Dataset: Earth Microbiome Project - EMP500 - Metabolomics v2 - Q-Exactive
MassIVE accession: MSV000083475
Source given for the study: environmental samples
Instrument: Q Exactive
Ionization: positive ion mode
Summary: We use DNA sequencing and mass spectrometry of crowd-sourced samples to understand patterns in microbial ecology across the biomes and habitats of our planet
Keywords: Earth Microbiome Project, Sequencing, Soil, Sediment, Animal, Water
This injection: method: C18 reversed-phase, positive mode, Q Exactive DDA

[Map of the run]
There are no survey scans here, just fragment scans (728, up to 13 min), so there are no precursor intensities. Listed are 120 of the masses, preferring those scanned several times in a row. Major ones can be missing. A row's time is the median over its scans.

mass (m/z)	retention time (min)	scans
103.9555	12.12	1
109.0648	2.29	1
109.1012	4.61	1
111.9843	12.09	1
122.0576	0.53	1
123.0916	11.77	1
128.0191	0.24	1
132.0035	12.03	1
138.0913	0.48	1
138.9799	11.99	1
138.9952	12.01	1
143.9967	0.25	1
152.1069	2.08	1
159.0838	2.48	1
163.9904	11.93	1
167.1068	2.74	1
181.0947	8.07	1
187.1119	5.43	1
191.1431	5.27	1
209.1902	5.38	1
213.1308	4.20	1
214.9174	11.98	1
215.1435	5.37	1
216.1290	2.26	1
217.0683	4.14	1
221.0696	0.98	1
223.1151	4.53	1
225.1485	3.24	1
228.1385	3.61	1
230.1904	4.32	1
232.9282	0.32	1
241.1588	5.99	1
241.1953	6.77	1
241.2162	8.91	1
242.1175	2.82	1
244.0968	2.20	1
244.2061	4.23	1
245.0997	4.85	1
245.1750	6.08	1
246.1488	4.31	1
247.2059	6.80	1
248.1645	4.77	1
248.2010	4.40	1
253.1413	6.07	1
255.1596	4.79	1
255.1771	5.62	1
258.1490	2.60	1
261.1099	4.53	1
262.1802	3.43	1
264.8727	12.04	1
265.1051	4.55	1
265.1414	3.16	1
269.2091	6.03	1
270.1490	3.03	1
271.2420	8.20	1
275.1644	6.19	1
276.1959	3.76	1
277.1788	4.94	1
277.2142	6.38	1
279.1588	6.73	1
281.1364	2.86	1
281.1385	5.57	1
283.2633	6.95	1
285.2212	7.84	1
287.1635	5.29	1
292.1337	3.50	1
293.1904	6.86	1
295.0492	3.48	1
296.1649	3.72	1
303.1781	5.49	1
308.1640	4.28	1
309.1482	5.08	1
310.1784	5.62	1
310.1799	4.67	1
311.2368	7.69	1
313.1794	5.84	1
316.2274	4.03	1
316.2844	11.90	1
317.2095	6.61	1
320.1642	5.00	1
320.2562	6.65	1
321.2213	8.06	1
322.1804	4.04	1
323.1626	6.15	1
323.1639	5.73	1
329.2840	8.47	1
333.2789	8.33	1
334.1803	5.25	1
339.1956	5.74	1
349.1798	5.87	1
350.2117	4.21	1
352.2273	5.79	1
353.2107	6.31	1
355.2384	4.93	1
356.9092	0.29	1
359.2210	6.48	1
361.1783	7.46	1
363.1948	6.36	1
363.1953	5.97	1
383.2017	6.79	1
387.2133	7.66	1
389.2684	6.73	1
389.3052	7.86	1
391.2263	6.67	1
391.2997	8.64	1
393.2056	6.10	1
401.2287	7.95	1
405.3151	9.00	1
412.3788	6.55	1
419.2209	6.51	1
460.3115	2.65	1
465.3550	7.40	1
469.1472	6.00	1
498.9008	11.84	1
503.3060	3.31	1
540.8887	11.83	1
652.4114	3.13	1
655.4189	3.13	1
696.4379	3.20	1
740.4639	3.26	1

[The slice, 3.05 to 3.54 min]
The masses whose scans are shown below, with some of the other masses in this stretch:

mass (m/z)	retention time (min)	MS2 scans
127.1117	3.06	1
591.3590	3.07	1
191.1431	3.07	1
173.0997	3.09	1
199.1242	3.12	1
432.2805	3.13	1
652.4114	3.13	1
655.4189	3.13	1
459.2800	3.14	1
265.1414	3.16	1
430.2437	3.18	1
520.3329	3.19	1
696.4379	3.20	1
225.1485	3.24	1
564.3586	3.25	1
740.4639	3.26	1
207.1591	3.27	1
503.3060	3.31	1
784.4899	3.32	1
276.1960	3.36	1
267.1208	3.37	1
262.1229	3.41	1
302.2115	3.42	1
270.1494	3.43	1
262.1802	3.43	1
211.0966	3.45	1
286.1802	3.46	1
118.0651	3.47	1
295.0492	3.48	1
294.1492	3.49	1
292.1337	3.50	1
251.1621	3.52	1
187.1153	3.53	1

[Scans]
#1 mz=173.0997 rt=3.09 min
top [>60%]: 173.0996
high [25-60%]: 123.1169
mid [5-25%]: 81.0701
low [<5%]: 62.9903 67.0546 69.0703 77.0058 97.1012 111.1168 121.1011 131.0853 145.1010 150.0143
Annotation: Composition C9H17OS+; not identified further. (p = 0.99).
Assigned peaks:
173.0996 C9H17OS+ precursor
123.1169 C9H15+ (H2OS lost)
111.1168 C8H15+ (CH2OS lost)
81.0701 C6H9+ (C3H8OS lost)
77.0058 C2H5OS+ (C7H12 lost)
69.0703 C5H9+
67.0546 C5H7+
62.9903 CH3OS+

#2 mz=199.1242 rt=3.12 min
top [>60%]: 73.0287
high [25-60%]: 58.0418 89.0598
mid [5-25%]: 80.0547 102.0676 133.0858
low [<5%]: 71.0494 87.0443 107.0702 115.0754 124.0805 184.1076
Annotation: No confident match or formula.

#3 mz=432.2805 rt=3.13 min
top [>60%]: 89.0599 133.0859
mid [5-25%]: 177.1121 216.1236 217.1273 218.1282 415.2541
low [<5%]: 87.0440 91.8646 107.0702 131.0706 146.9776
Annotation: [M+NH4]+ of C18H38O10, probably Nonaethylene glycol, OCCOCCOCCOCCOCCOCCOCCOCCOCCO. (p = 0.87).
Assigned peaks:
415.2541 C18H39O10+ (NH3 lost)
216.1236 C10H18NO4+
177.1121 C8H17O4+ (*CCOCCOCCOCCO)
133.0859 C6H13O3+ (*CCOCCOCCO)
89.0599 C4H9O2+ (*CCOCCO)
87.0440 C4H7O2+
Candidates for C18H38O10 [M+NH4]+, with the chance of each:
Nonaethylene glycol, OCCOCCOCCOCCOCCOCCOCCOCCOCCO, p=0.87
not listed, p=0.13

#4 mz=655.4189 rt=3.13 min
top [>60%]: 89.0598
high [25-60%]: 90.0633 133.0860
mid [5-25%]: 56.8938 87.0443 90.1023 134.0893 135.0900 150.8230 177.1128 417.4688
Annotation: Low-mass fragments fit 133.0860 C6H13O3+, 90.1023 C3H12N3+, 89.0598 C4H9O2+, 87.0443 C4H7O2+.

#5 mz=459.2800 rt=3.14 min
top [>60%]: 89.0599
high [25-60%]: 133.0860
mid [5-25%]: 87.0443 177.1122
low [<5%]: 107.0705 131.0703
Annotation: [M+H]+ of C20H42O11, probably decaethylene glycol, OCCOCCOCCOCCOCCOCCOCCOCCOCCOCCO. (p = 0.71).
Assigned peaks:
177.1122 C8H17O4+ (*CCOCCOCCOCCO)
133.0860 C6H13O3+ (*CCOCCOCCO)
89.0599 C4H9O2+ (*CCOCCO)
87.0443 C4H7O2+
Candidates for C20H42O11 [M+H]+, with the chance of each:
decaethylene glycol, OCCOCCOCCOCCOCCOCCOCCOCCOCCOCCO, p=0.71
not listed, p=0.29

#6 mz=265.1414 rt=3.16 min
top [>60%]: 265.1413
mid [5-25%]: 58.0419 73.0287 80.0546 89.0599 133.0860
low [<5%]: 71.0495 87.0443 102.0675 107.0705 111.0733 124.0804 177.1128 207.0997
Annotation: Ion formula probably C13H22NaO4+. A better scan would help confirm this. (p = 0.78).
Assigned peaks:
265.1413 C13H22NaO4+ precursor
133.0860 C6H13O3+
89.0599 C4H9O2+
87.0443 C4H7O2+
73.0287 C3H5O2+
71.0495 C4H7O+

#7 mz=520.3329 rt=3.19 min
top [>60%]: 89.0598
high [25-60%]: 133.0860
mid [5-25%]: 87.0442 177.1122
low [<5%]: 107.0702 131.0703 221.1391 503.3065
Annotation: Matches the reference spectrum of undecaethylene glycol. Formula C22H46O12, ion [M+NH4]+, structure OCCOCCOCCOCCOCCOCCOCCOCCOCCOCCOCCO.
Assigned peaks:
503.3065 C22H47O12+ (NH3 lost)
221.1391 C10H21O5+ (*CCOCCOCCOCCOCCO)
177.1122 C8H17O4+ (*CCOCCOCCOCCO)
133.0860 C6H13O3+ (*CCOCCOCCO)
131.0703 C6H11O3+
89.0598 C4H9O2+ (*CCOCCO)
87.0442 C4H7O2+

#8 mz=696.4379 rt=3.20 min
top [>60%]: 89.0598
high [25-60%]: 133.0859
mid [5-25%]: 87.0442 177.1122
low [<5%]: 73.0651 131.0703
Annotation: [M+NH4]+ of C30H62O16, probably HO-PEG15-OH, OCCOCCOCCOCCOCCOCCOCCOCCOCCOCCOCCOCCOCCOCCOCCO. (p = 0.89). Likely class: Organooxygen compounds.
Assigned peaks:
177.1122 C8H17O4+ (*CCOCCOCCOCCO)
133.0859 C6H13O3+ (*CCOCCOCCO)
89.0598 C4H9O2+ (*CCOCCO)
87.0442 C4H7O2+
Candidates for C30H62O16 [M+NH4]+, with the chance of each:
HO-PEG15-OH, OCCOCCOCCOCCOCCOCCOCCOCCOCCOCCOCCOCCOCCOCCOCCO, p=0.89
not listed, p=0.11

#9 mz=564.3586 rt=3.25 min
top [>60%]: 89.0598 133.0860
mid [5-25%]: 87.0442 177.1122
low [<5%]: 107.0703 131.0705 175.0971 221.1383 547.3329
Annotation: Level 2: dodecaethylene glycol | C24H50O13 | [M+NH4]+ | OCCOCCOCCOCCOCCOCCOCCOCCOCCOCCOCCOCCO.
Assigned peaks:
547.3329 C24H51O13+ (NH3 lost)
221.1383 C10H21O5+ (*CCOCCOCCOCCOCCO)
177.1122 C8H17O4+ (*CCOCCOCCOCCO)
175.0971 C8H15O4+
133.0860 C6H13O3+ (*CCOCCOCCO)
131.0705 C6H11O3+
89.0598 C4H9O2+ (*CCOCCO)
87.0442 C4H7O2+

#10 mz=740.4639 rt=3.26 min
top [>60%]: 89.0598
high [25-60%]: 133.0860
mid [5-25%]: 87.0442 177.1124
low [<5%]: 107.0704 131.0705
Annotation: [M+NH4]+ of C32H66O17, probably HO-PEG16-OH, OCCOCCOCCOCCOCCOCCOCCOCCOCCOCCOCCOCCOCCOCCOCCOCCO. (p = 0.84).
Assigned peaks:
177.1124 C8H17O4+ (*CCOCCOCCOCCO)
133.0860 C6H13O3+ (*CCOCCOCCO)
89.0598 C4H9O2+ (*CCOCCO)
87.0442 C4H7O2+
Candidates for C32H66O17 [M+NH4]+, with the chance of each:
HO-PEG16-OH, OCCOCCOCCOCCOCCOCCOCCOCCOCCOCCOCCOCCOCCOCCOCCOCCO, p=0.84
not listed, p=0.16

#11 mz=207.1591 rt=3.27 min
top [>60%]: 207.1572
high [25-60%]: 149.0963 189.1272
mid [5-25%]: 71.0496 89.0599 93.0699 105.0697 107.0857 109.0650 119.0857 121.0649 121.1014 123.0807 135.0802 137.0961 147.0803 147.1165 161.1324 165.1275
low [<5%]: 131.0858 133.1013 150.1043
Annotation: Ion formula probably C10H23O4+.

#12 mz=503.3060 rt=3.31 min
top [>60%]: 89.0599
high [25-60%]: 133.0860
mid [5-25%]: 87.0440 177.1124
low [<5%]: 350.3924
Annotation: Likely undecaethylene glycol, OCCOCCOCCOCCOCCOCCOCCOCCOCCOCCOCCO or a close isomer (C22H46O12, [M+H]+). (p = 0.84).
Assigned peaks:
177.1124 C8H17O4+
133.0860 C6H13O3+
89.0599 C4H9O2+
87.0440 C4H7O2+
Candidates for C22H46O12 [M+H]+, with the chance of each:
undecaethylene glycol, OCCOCCOCCOCCOCCOCCOCCOCCOCCOCCOCCO, p=0.43
not listed, p=0.57

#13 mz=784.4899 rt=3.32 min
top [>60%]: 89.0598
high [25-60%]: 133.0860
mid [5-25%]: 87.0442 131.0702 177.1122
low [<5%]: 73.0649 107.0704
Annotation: [M+NH4]+ of C34H70O18, probably HO-PEG17-OH, OCCOCCOCCOCCOCCOCCOCCOCCOCCOCCOCCOCCOCCOCCOCCOCCOCCO. (p = 0.87).
Assigned peaks:
177.1122 C8H17O4+ (*CCOCCOCCOCCO)
133.0860 C6H13O3+ (*CCOCCOCCO)
131.0702 C6H11O3+
89.0598 C4H9O2+ (*CCOCCO)
87.0442 C4H7O2+
Candidates for C34H70O18 [M+NH4]+, with the chance of each:
HO-PEG17-OH, OCCOCCOCCOCCOCCOCCOCCOCCOCCOCCOCCOCCOCCOCCOCCOCCOCCO, p=0.87
not listed, p=0.13

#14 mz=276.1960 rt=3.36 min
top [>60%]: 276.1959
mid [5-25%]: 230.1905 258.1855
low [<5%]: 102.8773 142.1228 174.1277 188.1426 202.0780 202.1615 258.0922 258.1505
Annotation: Likely formula C17H25NO2 ([M+H]+, ion C17H26NO2+). (p = 0.72).
Assigned peaks:
276.1959 C17H26NO2+ precursor
258.1855 C17H24NO+ (H2O lost)
230.1905 C16H24N+ (CH2O2 lost)
174.1277 C12H16N+

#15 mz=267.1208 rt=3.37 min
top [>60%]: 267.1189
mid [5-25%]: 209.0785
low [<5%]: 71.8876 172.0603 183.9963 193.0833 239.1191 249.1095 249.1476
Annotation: Ion formula probably C12H20NaO5+. (p = 0.52).
Assigned peaks:
267.1189 C12H20NaO5+ precursor
249.1095 C12H18NaO4+ (H2O lost)
209.0785 C9H14NaO4+ (C3H6O lost)
193.0833 C9H14NaO3+ (C3H6O2 lost)

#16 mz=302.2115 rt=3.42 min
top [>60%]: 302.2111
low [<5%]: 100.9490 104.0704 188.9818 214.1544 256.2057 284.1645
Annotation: Ion formula probably C19H28NO2+. A better scan would help confirm this.

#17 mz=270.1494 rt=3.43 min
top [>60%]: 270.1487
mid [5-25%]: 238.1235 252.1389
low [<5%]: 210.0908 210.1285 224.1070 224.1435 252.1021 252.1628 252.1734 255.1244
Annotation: Likely formula C17H19NO2 ([M+H]+, ion C17H20NO2+). (p = 0.72).
Assigned peaks:
270.1487 C17H20NO2+ precursor
252.1389 C17H18NO+ (H2O lost)
238.1235 C16H16NO+ (CH4O lost)
224.1435 C16H18N+ (CH2O2 lost)
224.1070 C15H14NO+ (C2H6O lost)
210.1285 C15H16N+ (C2H4O2 lost)
210.0908 C14H12NO+ (C3H8O lost)

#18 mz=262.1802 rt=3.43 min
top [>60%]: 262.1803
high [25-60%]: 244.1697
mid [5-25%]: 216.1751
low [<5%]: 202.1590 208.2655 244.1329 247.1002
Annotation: Likely formula C16H23NO2 ([M+H]+, ion C16H24NO2+). (p = 0.88).
Assigned peaks:
262.1803 C16H24NO2+ precursor
244.1697 C16H22NO+ (H2O lost)
216.1751 C15H22N+ (CH2O2 lost)
202.1590 C14H20N+ (C2H4O2 lost)

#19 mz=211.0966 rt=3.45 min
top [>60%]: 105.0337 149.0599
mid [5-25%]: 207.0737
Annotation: Tentatively 2-(2-Hydroxyethoxy)ethyl benzoate, O=C(OCCOCCO)c1ccccc1 (C11H14O4, [M+H]+). (p = 0.70).
Assigned peaks:
149.0599 C9H9O2+ (C2H6O2 lost)
105.0337 C7H5O+
Candidates for C11H14O4 [M+H]+, with the chance of each:
2-(2-Hydroxyethoxy)ethyl benzoate, O=C(OCCOCCO)c1ccccc1, p=0.70
2-(methoxymethoxy)ethyl benzoate, COCOCCOC(=O)c1ccccc1, p=0.06
not listed, p=0.24

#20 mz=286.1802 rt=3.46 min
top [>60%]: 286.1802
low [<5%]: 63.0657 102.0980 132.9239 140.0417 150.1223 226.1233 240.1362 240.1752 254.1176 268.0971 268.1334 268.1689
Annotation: Ion formula probably C18H24NO2+.

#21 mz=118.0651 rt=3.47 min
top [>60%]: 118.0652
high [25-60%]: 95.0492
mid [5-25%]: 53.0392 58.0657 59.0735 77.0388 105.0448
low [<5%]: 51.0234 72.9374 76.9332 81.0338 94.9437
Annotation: Ion formula probably C8H8N+.

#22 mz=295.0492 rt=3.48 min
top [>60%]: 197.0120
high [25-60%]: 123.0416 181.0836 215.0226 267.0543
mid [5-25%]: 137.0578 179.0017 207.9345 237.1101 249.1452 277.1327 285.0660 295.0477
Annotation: Likely metal adduct ion. A better scan would help confirm this. (p = 0.82)

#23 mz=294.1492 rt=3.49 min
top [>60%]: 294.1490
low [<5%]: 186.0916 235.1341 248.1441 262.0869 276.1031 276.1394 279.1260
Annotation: Ion formula probably C19H20NO2+. (p = 0.78).
Assigned peaks:
294.1490 C19H20NO2+ precursor
279.1260 C18H17NO2+•
276.1394 C19H18NO+ (H2O lost)
248.1441 C18H18N+ (CH2O2 lost)
186.0916 C12H12NO+

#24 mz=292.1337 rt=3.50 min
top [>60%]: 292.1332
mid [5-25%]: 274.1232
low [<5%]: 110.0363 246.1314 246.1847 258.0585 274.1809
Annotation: Ion formula probably C19H18NO2+. (p = 0.87).
Assigned peaks:
292.1332 C19H18NO2+ precursor
274.1232 C19H16NO+ (H2O lost)

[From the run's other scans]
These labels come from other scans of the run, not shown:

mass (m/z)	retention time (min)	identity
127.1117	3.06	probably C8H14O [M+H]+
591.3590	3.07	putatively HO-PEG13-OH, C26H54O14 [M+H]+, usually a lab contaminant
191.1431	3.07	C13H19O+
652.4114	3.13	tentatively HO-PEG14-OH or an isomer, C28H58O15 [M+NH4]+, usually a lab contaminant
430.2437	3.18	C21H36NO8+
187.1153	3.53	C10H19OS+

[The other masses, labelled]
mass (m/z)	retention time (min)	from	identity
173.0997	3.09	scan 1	C9H17OS+
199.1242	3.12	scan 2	unassigned
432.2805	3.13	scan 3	likely Nonaethylene glycol, C18H38O10 [M+NH4]+, usually a lab contaminant
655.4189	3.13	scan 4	unassigned
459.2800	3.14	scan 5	likely decaethylene glycol, C20H42O11 [M+H]+, usually a lab contaminant
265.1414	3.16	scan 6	tentatively C13H22NaO4+
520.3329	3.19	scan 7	putatively undecaethylene glycol, C22H46O12 [M+NH4]+, usually a lab contaminant
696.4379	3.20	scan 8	likely HO-PEG15-OH, C30H62O16 [M+NH4]+, usually a lab contaminant
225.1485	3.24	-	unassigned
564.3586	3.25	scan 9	putatively dodecaethylene glycol, C24H50O13 [M+NH4]+, usually a lab contaminant
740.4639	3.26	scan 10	likely HO-PEG16-OH, C32H66O17 [M+NH4]+, usually a lab contaminant
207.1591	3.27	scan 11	tentatively C10H23O4+
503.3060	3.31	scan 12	likely undecaethylene glycol or an isomer, C22H46O12 [M+H]+, usually a lab contaminant
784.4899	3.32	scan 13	likely HO-PEG17-OH, C34H70O18 [M+NH4]+, usually a lab contaminant
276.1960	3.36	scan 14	probably C17H25NO2 [M+H]+
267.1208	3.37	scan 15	tentatively C12H20NaO5+
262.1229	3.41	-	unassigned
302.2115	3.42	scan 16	tentatively C19H28NO2+
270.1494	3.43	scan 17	probably C17H19NO2 [M+H]+
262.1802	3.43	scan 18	probably C16H23NO2 [M+H]+
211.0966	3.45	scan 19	tentatively 2-(2-Hydroxyethoxy)ethyl benzoate, C11H14O4 [M+H]+, usually a lab contaminant
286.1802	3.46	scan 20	tentatively C18H24NO2+
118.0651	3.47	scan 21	tentatively C8H8N+
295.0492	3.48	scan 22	probably a metal adduct ion
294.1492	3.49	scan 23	tentatively C19H20NO2+
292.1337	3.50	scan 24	tentatively C19H18NO2+
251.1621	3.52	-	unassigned